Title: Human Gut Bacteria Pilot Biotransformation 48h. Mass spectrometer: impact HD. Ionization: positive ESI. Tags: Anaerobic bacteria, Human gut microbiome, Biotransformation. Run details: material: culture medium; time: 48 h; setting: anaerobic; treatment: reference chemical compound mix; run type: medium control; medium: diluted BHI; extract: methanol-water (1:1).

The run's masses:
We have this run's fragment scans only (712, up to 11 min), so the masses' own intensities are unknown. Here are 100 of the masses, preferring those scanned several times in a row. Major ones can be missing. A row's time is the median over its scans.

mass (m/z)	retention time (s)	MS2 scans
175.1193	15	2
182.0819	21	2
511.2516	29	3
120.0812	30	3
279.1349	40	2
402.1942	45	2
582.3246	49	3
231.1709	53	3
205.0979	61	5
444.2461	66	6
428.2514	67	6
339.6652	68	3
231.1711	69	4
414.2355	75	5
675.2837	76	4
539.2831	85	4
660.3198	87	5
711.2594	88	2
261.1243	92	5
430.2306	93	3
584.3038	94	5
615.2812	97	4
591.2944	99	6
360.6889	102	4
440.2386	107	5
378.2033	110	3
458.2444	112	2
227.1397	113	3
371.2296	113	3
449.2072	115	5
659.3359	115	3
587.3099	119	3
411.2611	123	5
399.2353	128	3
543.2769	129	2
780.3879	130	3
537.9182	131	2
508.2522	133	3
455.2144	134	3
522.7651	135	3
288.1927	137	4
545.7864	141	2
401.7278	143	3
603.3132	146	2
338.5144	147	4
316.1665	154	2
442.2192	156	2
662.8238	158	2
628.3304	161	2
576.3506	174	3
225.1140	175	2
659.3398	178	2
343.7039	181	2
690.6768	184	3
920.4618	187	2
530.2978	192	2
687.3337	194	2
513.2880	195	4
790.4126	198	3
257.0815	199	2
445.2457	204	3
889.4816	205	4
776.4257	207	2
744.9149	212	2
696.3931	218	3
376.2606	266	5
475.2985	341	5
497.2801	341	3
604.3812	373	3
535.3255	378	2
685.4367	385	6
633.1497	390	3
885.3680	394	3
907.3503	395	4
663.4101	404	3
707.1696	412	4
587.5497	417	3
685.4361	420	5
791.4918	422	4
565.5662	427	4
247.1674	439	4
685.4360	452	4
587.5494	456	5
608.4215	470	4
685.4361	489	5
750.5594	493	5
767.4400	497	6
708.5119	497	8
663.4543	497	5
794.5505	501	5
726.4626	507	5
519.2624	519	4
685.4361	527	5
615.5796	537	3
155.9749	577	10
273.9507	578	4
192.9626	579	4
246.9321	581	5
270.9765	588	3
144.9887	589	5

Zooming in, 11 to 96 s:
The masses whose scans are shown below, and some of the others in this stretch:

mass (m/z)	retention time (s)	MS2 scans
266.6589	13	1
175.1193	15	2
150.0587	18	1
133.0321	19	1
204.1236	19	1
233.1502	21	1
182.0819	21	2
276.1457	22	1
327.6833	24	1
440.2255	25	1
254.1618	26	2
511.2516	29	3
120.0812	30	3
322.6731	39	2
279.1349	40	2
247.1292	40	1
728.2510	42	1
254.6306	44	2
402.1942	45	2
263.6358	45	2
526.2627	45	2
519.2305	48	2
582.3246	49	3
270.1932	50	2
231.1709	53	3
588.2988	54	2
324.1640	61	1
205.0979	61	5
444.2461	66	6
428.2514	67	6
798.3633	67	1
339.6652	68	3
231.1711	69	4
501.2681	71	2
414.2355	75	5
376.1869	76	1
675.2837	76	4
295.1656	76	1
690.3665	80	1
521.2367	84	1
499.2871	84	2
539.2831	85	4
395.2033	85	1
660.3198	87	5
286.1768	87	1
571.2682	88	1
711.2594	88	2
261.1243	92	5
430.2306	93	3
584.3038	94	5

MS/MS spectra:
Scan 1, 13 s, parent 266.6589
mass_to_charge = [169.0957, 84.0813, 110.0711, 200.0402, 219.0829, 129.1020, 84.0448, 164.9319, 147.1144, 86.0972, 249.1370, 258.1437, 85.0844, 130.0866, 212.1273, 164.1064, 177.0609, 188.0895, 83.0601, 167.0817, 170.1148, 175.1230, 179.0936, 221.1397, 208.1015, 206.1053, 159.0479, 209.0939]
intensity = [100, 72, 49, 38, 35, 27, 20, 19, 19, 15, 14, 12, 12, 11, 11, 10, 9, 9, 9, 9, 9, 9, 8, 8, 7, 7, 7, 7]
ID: No confident match or formula.

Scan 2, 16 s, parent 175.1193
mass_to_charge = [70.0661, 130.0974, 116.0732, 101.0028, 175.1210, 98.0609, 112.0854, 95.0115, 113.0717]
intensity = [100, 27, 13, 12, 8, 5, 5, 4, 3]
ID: Likely Arginine, NC(N)=NCCCC(N)C(=O)O (C6H14N4O2, [M+H]+). Confidence 0.83. Likely class: Carboxylic acids and derivatives.
Chance of each structure for C6H14N4O2 [M+H]+: 0.83 Arginine, NC(N)=NCCCC(N)C(=O)O | 0.17 other
Peak assignments: 175.1210 = C6H15N4O2+ (precursor) | 130.0974 = C5H12N3O+ (CH3NO lost) | 98.0609 = C5H8NO+ (CH7N3O lost) | 70.0661 = C4H8N+

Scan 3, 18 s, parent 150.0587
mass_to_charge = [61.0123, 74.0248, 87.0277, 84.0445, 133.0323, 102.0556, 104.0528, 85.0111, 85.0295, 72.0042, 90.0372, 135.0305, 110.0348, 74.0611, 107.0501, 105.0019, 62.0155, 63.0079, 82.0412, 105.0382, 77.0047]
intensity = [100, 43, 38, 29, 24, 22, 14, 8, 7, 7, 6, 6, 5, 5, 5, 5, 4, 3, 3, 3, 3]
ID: [M+H]+ of C5H11NO2S: Methionine, CSCCC(N)C(=O)O.

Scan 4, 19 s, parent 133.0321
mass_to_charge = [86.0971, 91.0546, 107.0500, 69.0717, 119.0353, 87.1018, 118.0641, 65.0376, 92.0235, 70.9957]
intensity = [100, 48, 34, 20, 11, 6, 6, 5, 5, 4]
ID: Comes out with scan 3, and the two masses fit one molecule, C5H11NO2S, as [M+H]+ there and [M+H-NH3]+ here. From this scan alone: Unassigned.

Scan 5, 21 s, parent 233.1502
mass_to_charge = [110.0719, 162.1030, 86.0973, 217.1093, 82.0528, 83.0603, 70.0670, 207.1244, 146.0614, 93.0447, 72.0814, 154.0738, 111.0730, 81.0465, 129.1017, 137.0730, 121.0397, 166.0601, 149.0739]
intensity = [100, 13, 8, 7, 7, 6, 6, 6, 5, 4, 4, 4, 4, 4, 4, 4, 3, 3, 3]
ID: Ion C10H21N2O4+, likely [M+H]+ of C10H20N2O4; structure open.

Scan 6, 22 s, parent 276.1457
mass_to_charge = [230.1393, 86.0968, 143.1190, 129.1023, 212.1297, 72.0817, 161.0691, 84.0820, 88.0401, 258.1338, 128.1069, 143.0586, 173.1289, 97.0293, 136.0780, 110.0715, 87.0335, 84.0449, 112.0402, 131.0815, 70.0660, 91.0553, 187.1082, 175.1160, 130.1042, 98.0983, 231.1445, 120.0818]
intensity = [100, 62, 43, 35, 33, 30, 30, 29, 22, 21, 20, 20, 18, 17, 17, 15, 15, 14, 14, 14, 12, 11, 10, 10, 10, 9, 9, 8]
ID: The ion is C12H22NO6+. This scan alone may not settle the call. Confidence 0.92.
Chance of each structure for C12H23NO7 [M+H-H2O]+: 0.39 CC(C)CC(NC(C=O)C(O)C(O)C(O)CO)C(=O)O | 0.05 CC(C)CC(NCC(=O)C(O)C(O)C(O)CO)C(=O)O | 0.56 other
Peak assignments: 258.1338 = C12H20NO5+ (H2O lost) | 230.1393 = C11H20NO4+ (CH2O2 lost) | 212.1297 = C11H18NO3+ (CH2O2 + H2O lost) | 128.1069 = C7H14NO+ | 120.0818 = C8H10N+ | 112.0402 = C5H6NO2+ | 97.0293 = C5H5O2+ | 91.0553 = C7H7+ | 88.0401 = C3H6NO2+ | 86.0968 = C5H12N+ | 84.0820 = C5H10N+ | 84.0449 = C4H6NO+ | 72.0817 = C4H10N+ | 70.0660 = C4H8N+

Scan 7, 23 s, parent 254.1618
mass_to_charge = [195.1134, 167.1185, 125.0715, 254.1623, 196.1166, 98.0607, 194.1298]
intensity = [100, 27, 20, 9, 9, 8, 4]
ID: Tentatively Verpacamide A, NC(N)=NCCCC1NC(=O)C2CCCN2C1=O or a related isomer (C11H19N5O2, [M+H]+). Confidence 0.68. Likely class: Carboxylic acids and derivatives.
Peak assignments: 254.1623 = C11H20N5O2+ (precursor) | 195.1134 = C10H15N2O2+ (CH5N3 lost) | 167.1185 = C9H15N2O+ (C2H5N3O lost) | 125.0715 = C6H9N2O+ | 98.0607 = C5H8NO+

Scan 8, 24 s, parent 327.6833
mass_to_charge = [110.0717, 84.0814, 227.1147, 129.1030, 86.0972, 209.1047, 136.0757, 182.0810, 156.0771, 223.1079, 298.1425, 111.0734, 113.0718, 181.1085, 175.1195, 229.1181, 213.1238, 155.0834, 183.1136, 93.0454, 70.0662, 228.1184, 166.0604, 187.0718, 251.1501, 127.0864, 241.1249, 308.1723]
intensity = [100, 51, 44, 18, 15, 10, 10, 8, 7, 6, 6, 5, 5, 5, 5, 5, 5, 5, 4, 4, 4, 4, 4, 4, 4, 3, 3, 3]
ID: Fragments with one fitting formula: 113.0718 C5H9N2O+, 110.0717 C5H8N3+, 86.0972 C5H12N+, 84.0814 C5H10N+. Possible markers: 110.0717 (histidine immonium), 86.0972 (leucine or isoleucine immonium), 84.0814 (lysine or pipecolate immonium).

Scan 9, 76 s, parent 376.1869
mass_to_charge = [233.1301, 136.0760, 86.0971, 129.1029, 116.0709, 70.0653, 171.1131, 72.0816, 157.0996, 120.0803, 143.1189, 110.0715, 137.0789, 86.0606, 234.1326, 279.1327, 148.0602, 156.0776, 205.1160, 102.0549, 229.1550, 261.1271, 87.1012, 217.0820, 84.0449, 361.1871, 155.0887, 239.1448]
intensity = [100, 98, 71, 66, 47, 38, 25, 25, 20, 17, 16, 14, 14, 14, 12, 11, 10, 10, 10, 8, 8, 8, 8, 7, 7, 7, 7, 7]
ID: Tentatively Pro-Tyr-Pro, O=C(NC(Cc1ccc(O)cc1)C(=O)N1CCCC1C(=O)O)C1CCCN1 or a related isomer (C19H25N3O5, [M+H]+). Confidence 0.52.
Chance of each structure for C19H25N3O5 [M+H]+: 0.32 Pro-Tyr-Pro, O=C(NC(Cc1ccc(O)cc1)C(=O)N1CCCC1C(=O)O)C1CCCN1 | 0.04 Tyr-Pro-Pro, NC(Cc1ccc(O)cc1)C(=O)N1CCCC1C(=O)N1CCCC1C(=O)O | 0.64 other
Peak assignments: 239.1448 = C17H19O+ | 233.1301 = C13H17N2O2+ | 229.1550 = C11H21N2O3+ | 217.0820 = C8H13N2O5+ | 171.1131 = C8H15N2O2+ | 156.0776 = C6H10N3O2+ | 148.0602 = C5H10NO4+ | 143.1189 = C7H15N2O+ | 136.0760 = C8H10NO+ | 129.1029 = C6H13N2O+ | 116.0709 = C5H10NO2+ | 110.0715 = C5H8N3+ | 102.0549 = C4H8NO2+ | 86.0971 = C5H12N+ | 86.0606 = C4H8NO+ | 84.0449 = C4H6NO+ | 72.0816 = C4H10N+ | 70.0653 = C4H8N+

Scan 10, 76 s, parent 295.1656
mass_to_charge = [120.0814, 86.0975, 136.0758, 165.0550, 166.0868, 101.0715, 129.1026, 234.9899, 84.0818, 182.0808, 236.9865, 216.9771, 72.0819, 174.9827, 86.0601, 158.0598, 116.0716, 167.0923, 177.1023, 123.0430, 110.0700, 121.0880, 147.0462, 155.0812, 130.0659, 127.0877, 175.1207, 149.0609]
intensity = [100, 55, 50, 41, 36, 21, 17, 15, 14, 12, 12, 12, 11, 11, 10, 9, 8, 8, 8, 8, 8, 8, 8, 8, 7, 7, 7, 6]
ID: Tentatively H-Leu-Tyr-OH, CC(C)CC(N)C(=O)NC(Cc1ccc(O)cc1)C(=O)O or a related isomer (C15H22N2O4, [M+H]+). Confidence 0.65. Likely class: Carboxylic acids and derivatives.
Chance of each structure for C15H22N2O4 [M+H]+: 0.08 H-Leu-Tyr-OH, CC(C)CC(N)C(=O)NC(Cc1ccc(O)cc1)C(=O)O | 0.03 2-(6-aminohexanoylamino)-3-(4-hydroxyphenyl)propanoic acid, NCCCCCC(=O)NC(Cc1ccc(O)cc1)C(=O)O | 0.89 other
Peak assignments: 177.1023 = C10H13N2O+ | 166.0868 = C9H12NO2+ | 165.0550 = C9H9O3+ | 158.0598 = C10H8NO+ | 155.0812 = C7H11N2O2+ | 149.0609 = C9H9O2+ | 136.0758 = C8H10NO+ | 130.0659 = C9H8N+ | 129.1026 = C6H13N2O+ | 127.0877 = C6H11N2O+ | 120.0814 = C8H10N+ | 116.0716 = C5H10NO2+ | 101.0715 = C4H9N2O+ | 86.0975 = C5H12N+ | 86.0601 = C4H8NO+ | 84.0818 = C5H10N+ | 72.0819 = C4H10N+

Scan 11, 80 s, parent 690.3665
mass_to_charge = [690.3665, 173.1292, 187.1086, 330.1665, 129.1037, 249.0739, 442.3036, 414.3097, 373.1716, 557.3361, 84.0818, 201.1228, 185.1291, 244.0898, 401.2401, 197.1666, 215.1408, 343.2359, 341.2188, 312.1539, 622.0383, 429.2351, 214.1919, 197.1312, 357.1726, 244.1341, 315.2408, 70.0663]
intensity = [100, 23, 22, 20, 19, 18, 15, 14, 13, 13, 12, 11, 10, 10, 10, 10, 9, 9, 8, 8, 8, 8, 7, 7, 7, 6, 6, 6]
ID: Ion C29H52N7O12+, likely [M+H]+ of C29H51N7O12; structure open. This scan alone may not settle the call. Confidence 0.87.
Peak assignments: 690.3665 = C29H52N7O12+ (precursor) | 414.3097 = C20H40N5O4+ | 343.2359 = C16H31N4O4+ | 330.1665 = C14H24N3O6+ | 315.2408 = C15H31N4O3+ | 244.1341 = C15H18NO2+ | 215.1408 = C10H19N2O3+ | 214.1919 = C11H24N3O+ | 197.1666 = C11H21N2O+ | 187.1086 = C8H15N2O3+ | 185.1291 = C9H17N2O2+ | 173.1292 = C8H17N2O2+ | 129.1037 = C6H13N2O+ | 84.0818 = C5H10N+ | 70.0663 = C4H8N+

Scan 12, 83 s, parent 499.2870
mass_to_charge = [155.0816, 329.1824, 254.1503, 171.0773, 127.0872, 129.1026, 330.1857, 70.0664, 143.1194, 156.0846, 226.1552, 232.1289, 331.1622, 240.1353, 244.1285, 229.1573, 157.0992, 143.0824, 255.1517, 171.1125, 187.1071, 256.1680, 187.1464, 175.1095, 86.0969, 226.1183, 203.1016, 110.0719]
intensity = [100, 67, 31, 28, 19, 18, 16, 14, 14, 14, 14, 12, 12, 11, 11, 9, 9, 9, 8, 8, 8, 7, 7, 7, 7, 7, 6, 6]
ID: Best ion formula, uncertain: C22H39N6O7+. Confidence 0.67.
Peak assignments: 331.1622 = C13H23N4O6+ | 329.1824 = C14H25N4O5+ | 254.1503 = C12H20N3O3+ | 244.1285 = C8H16N6O3+• | 240.1353 = C11H18N3O3+ | 226.1552 = C11H20N3O2+ | 175.1095 = C7H15N2O3+ | 171.0773 = C7H11N2O3+ | 155.0816 = C7H11N2O2+ | 143.1194 = C7H15N2O+ | 143.0824 = C6H11N2O2+ | 129.1026 = C6H13N2O+ | 127.0872 = C6H11N2O+ | 110.0719 = C5H8N3+ | 86.0969 = C5H12N+ | 70.0664 = C4H8N+

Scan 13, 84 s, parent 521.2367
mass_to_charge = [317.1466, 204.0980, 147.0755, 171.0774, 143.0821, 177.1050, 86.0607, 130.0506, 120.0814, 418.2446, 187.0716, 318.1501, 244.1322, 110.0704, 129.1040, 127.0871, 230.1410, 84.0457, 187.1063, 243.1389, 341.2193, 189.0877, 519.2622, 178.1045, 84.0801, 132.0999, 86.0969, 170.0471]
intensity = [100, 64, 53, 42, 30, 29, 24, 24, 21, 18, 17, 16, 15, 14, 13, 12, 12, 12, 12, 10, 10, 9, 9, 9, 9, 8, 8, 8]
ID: Ion C23H33N6O8+, likely [M+H]+ of C23H32N6O8; structure open. Confidence 0.80.
Chance of each structure for C23H32N6O8 [M+H]+: 0.21 NCC(=O)NC(Cc1ccccc1)C(=O)N1CC(O)CC1C(=O)NCC(=O)NC(CCC(N)=O)C(=O)O (in silico) | 0.79 other
Peak assignments: 418.2446 = C21H32N5O4+ | 341.2193 = C16H29N4O4+ | 317.1466 = C12H21N4O6+ | 243.1389 = C16H19O2+ | 230.1410 = C12H16N5+ | 204.0980 = C7H14N3O4+ | 189.0877 = C7H13N2O4+ | 187.0716 = C7H11N2O4+ | 171.0774 = C7H11N2O3+ | 143.0821 = C6H11N2O2+ | 130.0506 = C5H8NO3+ | 127.0871 = C6H11N2O+ | 120.0814 = C8H10N+ | 86.0969 = C5H12N+ | 86.0607 = C4H8NO+ | 84.0457 = C4H6NO+

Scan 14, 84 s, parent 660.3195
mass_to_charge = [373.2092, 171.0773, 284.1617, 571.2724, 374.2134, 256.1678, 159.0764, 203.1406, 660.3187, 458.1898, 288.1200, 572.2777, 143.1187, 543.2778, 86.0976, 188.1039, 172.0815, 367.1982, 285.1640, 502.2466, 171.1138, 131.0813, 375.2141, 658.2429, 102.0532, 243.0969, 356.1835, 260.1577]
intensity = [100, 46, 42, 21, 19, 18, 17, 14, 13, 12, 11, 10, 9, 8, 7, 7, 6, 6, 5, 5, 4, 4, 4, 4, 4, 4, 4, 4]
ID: Best ion formula, uncertain: C27H46N7O12+. Confidence 0.52.
Peak assignments: 660.3187 = C27H46N7O12+ (precursor) | 571.2724 = C24H39N6O10+ (C3H7NO2 lost) | 543.2778 = C23H39N6O9+ | 502.2466 = C16H36N7O11+ | 458.1898 = C18H28N5O9+ | 203.1406 = C9H19N2O3+ | 188.1039 = C7H14N3O3+ | 171.1138 = C8H15N2O2+ | 171.0773 = C7H11N2O3+ | 159.0764 = C6H11N2O3+ | 143.1187 = C7H15N2O+ | 131.0813 = C5H11N2O2+ | 86.0976 = C5H12N+

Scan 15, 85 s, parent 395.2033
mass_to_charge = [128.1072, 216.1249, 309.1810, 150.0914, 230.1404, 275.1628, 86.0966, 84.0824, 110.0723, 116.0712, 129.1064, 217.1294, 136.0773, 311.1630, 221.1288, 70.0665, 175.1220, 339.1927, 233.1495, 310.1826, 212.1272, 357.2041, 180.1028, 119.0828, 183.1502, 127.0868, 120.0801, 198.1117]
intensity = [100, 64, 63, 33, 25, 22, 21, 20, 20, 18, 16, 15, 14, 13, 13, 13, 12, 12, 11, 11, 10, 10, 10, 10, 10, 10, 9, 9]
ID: Neutral losses: C6H10O5 to 233.1495. Fragments with one fitting formula: 116.0712 C5H10NO2+, 86.0966 C5H12N+. Possible markers: 86.0966 (leucine or isoleucine immonium).

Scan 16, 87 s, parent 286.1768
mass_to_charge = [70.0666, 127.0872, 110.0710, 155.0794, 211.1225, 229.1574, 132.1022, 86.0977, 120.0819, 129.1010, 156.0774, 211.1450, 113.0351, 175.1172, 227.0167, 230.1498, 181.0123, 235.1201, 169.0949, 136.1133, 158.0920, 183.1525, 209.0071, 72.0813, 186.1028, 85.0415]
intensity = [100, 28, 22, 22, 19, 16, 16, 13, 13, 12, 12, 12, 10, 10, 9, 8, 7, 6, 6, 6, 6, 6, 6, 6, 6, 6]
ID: Ion C13H24N3O4+, likely [M+H]+ of C13H23N3O4; structure open.

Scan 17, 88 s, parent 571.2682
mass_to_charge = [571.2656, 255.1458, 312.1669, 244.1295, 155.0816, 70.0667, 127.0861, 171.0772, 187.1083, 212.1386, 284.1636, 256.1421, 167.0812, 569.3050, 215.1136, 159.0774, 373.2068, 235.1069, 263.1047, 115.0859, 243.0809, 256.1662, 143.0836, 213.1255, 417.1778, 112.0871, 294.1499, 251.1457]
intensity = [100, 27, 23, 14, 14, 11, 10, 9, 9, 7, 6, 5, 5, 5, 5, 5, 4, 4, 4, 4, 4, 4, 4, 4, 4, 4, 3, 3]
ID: Fragments with one fitting formula: 171.0772 C7H11N2O3+, 159.0774 C6H11N2O3+, 112.0871 C5H10N3+.

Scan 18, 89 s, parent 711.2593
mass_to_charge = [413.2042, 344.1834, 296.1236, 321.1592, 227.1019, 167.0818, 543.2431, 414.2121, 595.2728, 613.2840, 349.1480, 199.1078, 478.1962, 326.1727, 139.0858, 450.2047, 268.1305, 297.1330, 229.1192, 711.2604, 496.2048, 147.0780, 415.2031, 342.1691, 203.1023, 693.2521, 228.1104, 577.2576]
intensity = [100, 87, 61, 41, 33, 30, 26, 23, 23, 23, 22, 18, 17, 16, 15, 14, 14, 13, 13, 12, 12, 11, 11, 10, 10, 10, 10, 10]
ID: Neutral losses: H2O to 693.2521, H3PO4 to 613.2840.

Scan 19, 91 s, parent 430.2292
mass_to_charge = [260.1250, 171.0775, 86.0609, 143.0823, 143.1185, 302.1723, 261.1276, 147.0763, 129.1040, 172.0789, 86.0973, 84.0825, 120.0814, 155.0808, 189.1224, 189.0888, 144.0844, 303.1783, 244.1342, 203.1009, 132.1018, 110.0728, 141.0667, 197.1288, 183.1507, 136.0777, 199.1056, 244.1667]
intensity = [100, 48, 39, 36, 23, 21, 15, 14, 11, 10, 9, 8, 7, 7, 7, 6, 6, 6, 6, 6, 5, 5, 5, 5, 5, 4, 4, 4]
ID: Ion C18H32N5O7+, likely [M+H]+ of C18H31N5O7; structure open. Confidence 0.88. Likely class: Carboxylic acids and derivatives. This scan alone may not settle the call.
Peak assignments: 302.1723 = C13H24N3O5+ | 260.1250 = C10H18N3O5+ | 244.1342 = C15H18NO2+ | 197.1288 = C10H17N2O2+ | 189.0888 = C7H13N2O4+ | 183.1507 = C10H19N2O+ | 171.0775 = C7H11N2O3+ | 147.0763 = C5H11N2O3+ | 143.1185 = C7H15N2O+ | 143.0823 = C6H11N2O2+ | 141.0667 = C6H9N2O2+ | 132.1018 = C6H14NO2+ | 120.0814 = C8H10N+ | 86.0973 = C5H12N+ | 86.0609 = C4H8NO+

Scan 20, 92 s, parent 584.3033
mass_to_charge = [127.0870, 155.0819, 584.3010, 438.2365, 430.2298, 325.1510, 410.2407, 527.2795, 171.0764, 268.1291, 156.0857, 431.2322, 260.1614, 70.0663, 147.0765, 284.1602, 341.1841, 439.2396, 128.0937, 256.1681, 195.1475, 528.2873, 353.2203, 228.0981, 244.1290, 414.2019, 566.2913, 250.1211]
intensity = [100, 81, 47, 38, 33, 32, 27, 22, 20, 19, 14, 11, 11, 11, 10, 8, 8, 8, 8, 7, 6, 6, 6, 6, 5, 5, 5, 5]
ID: Ion C25H42N7O9+, likely [M+H]+ of C25H41N7O9; structure open. Confidence 0.81.
Peak assignments: 584.3010 = C25H42N7O9+ (precursor) | 438.2365 = C20H32N5O6+ | 341.1841 = C15H25N4O5+ | 260.1614 = C11H22N3O4+ | 228.0981 = C9H14N3O4+ | 171.0764 = C7H11N2O3+ | 155.0819 = C7H11N2O2+ | 147.0765 = C5H11N2O3+ | 127.0870 = C6H11N2O+ | 70.0663 = C4H8N+

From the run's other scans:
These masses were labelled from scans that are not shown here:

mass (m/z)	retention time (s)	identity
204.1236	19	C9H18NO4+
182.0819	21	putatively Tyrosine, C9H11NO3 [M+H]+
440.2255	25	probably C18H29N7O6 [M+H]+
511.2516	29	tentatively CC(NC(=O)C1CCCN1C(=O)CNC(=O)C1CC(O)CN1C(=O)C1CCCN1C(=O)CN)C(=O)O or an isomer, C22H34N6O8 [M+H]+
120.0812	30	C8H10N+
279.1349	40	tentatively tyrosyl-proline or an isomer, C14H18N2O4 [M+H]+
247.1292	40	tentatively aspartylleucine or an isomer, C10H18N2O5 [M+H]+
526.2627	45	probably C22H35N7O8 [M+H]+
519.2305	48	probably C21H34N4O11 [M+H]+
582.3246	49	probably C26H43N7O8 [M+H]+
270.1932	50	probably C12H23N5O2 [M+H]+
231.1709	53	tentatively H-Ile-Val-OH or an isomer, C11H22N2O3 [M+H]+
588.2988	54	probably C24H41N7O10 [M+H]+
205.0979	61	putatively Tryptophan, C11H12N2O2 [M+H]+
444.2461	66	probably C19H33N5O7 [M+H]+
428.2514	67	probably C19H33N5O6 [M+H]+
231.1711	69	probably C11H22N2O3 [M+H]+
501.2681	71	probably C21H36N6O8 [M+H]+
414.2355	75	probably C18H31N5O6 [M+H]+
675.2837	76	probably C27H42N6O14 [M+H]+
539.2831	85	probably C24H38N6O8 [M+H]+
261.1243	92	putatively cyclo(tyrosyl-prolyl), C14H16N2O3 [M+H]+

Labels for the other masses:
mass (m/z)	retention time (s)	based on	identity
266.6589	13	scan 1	no label
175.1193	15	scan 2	likely Arginine, C6H14N4O2 [M+H]+
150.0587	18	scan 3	likely Methionine, C5H11NO2S [M+H]+
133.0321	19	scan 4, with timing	probably [M+H-NH3]+ of the molecule that gives 150.0587 (likely Methionine)
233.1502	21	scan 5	probably C10H20N2O4 [M+H]+
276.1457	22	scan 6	probably C12H22NO6+
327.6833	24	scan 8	no label
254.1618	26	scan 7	tentatively Verpacamide A or an isomer, C11H19N5O2 [M+H]+
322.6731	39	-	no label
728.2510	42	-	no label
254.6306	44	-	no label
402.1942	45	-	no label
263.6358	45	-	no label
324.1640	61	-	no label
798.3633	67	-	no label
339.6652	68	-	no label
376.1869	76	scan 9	tentatively Pro-Tyr-Pro or an isomer, C19H25N3O5 [M+H]+
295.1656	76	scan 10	tentatively H-Leu-Tyr-OH or an isomer, C15H22N2O4 [M+H]+
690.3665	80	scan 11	probably C29H51N7O12 [M+H]+
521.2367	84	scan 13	probably C23H32N6O8 [M+H]+
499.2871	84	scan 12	tentatively C22H39N6O7+
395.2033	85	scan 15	no label
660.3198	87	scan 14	tentatively C27H46N7O12+
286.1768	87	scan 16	probably C13H23N3O4 [M+H]+
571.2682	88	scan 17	no label
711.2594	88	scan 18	no label
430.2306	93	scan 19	probably C18H31N5O7 [M+H]+
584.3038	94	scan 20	probably C25H41N7O9 [M+H]+

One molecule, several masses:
- At 18 s, 2 masses probably come from one molecule, likely Methionine (C5H11NO2S): 150.0587 [M+H]+ and 133.0321 [M+H-NH3]+.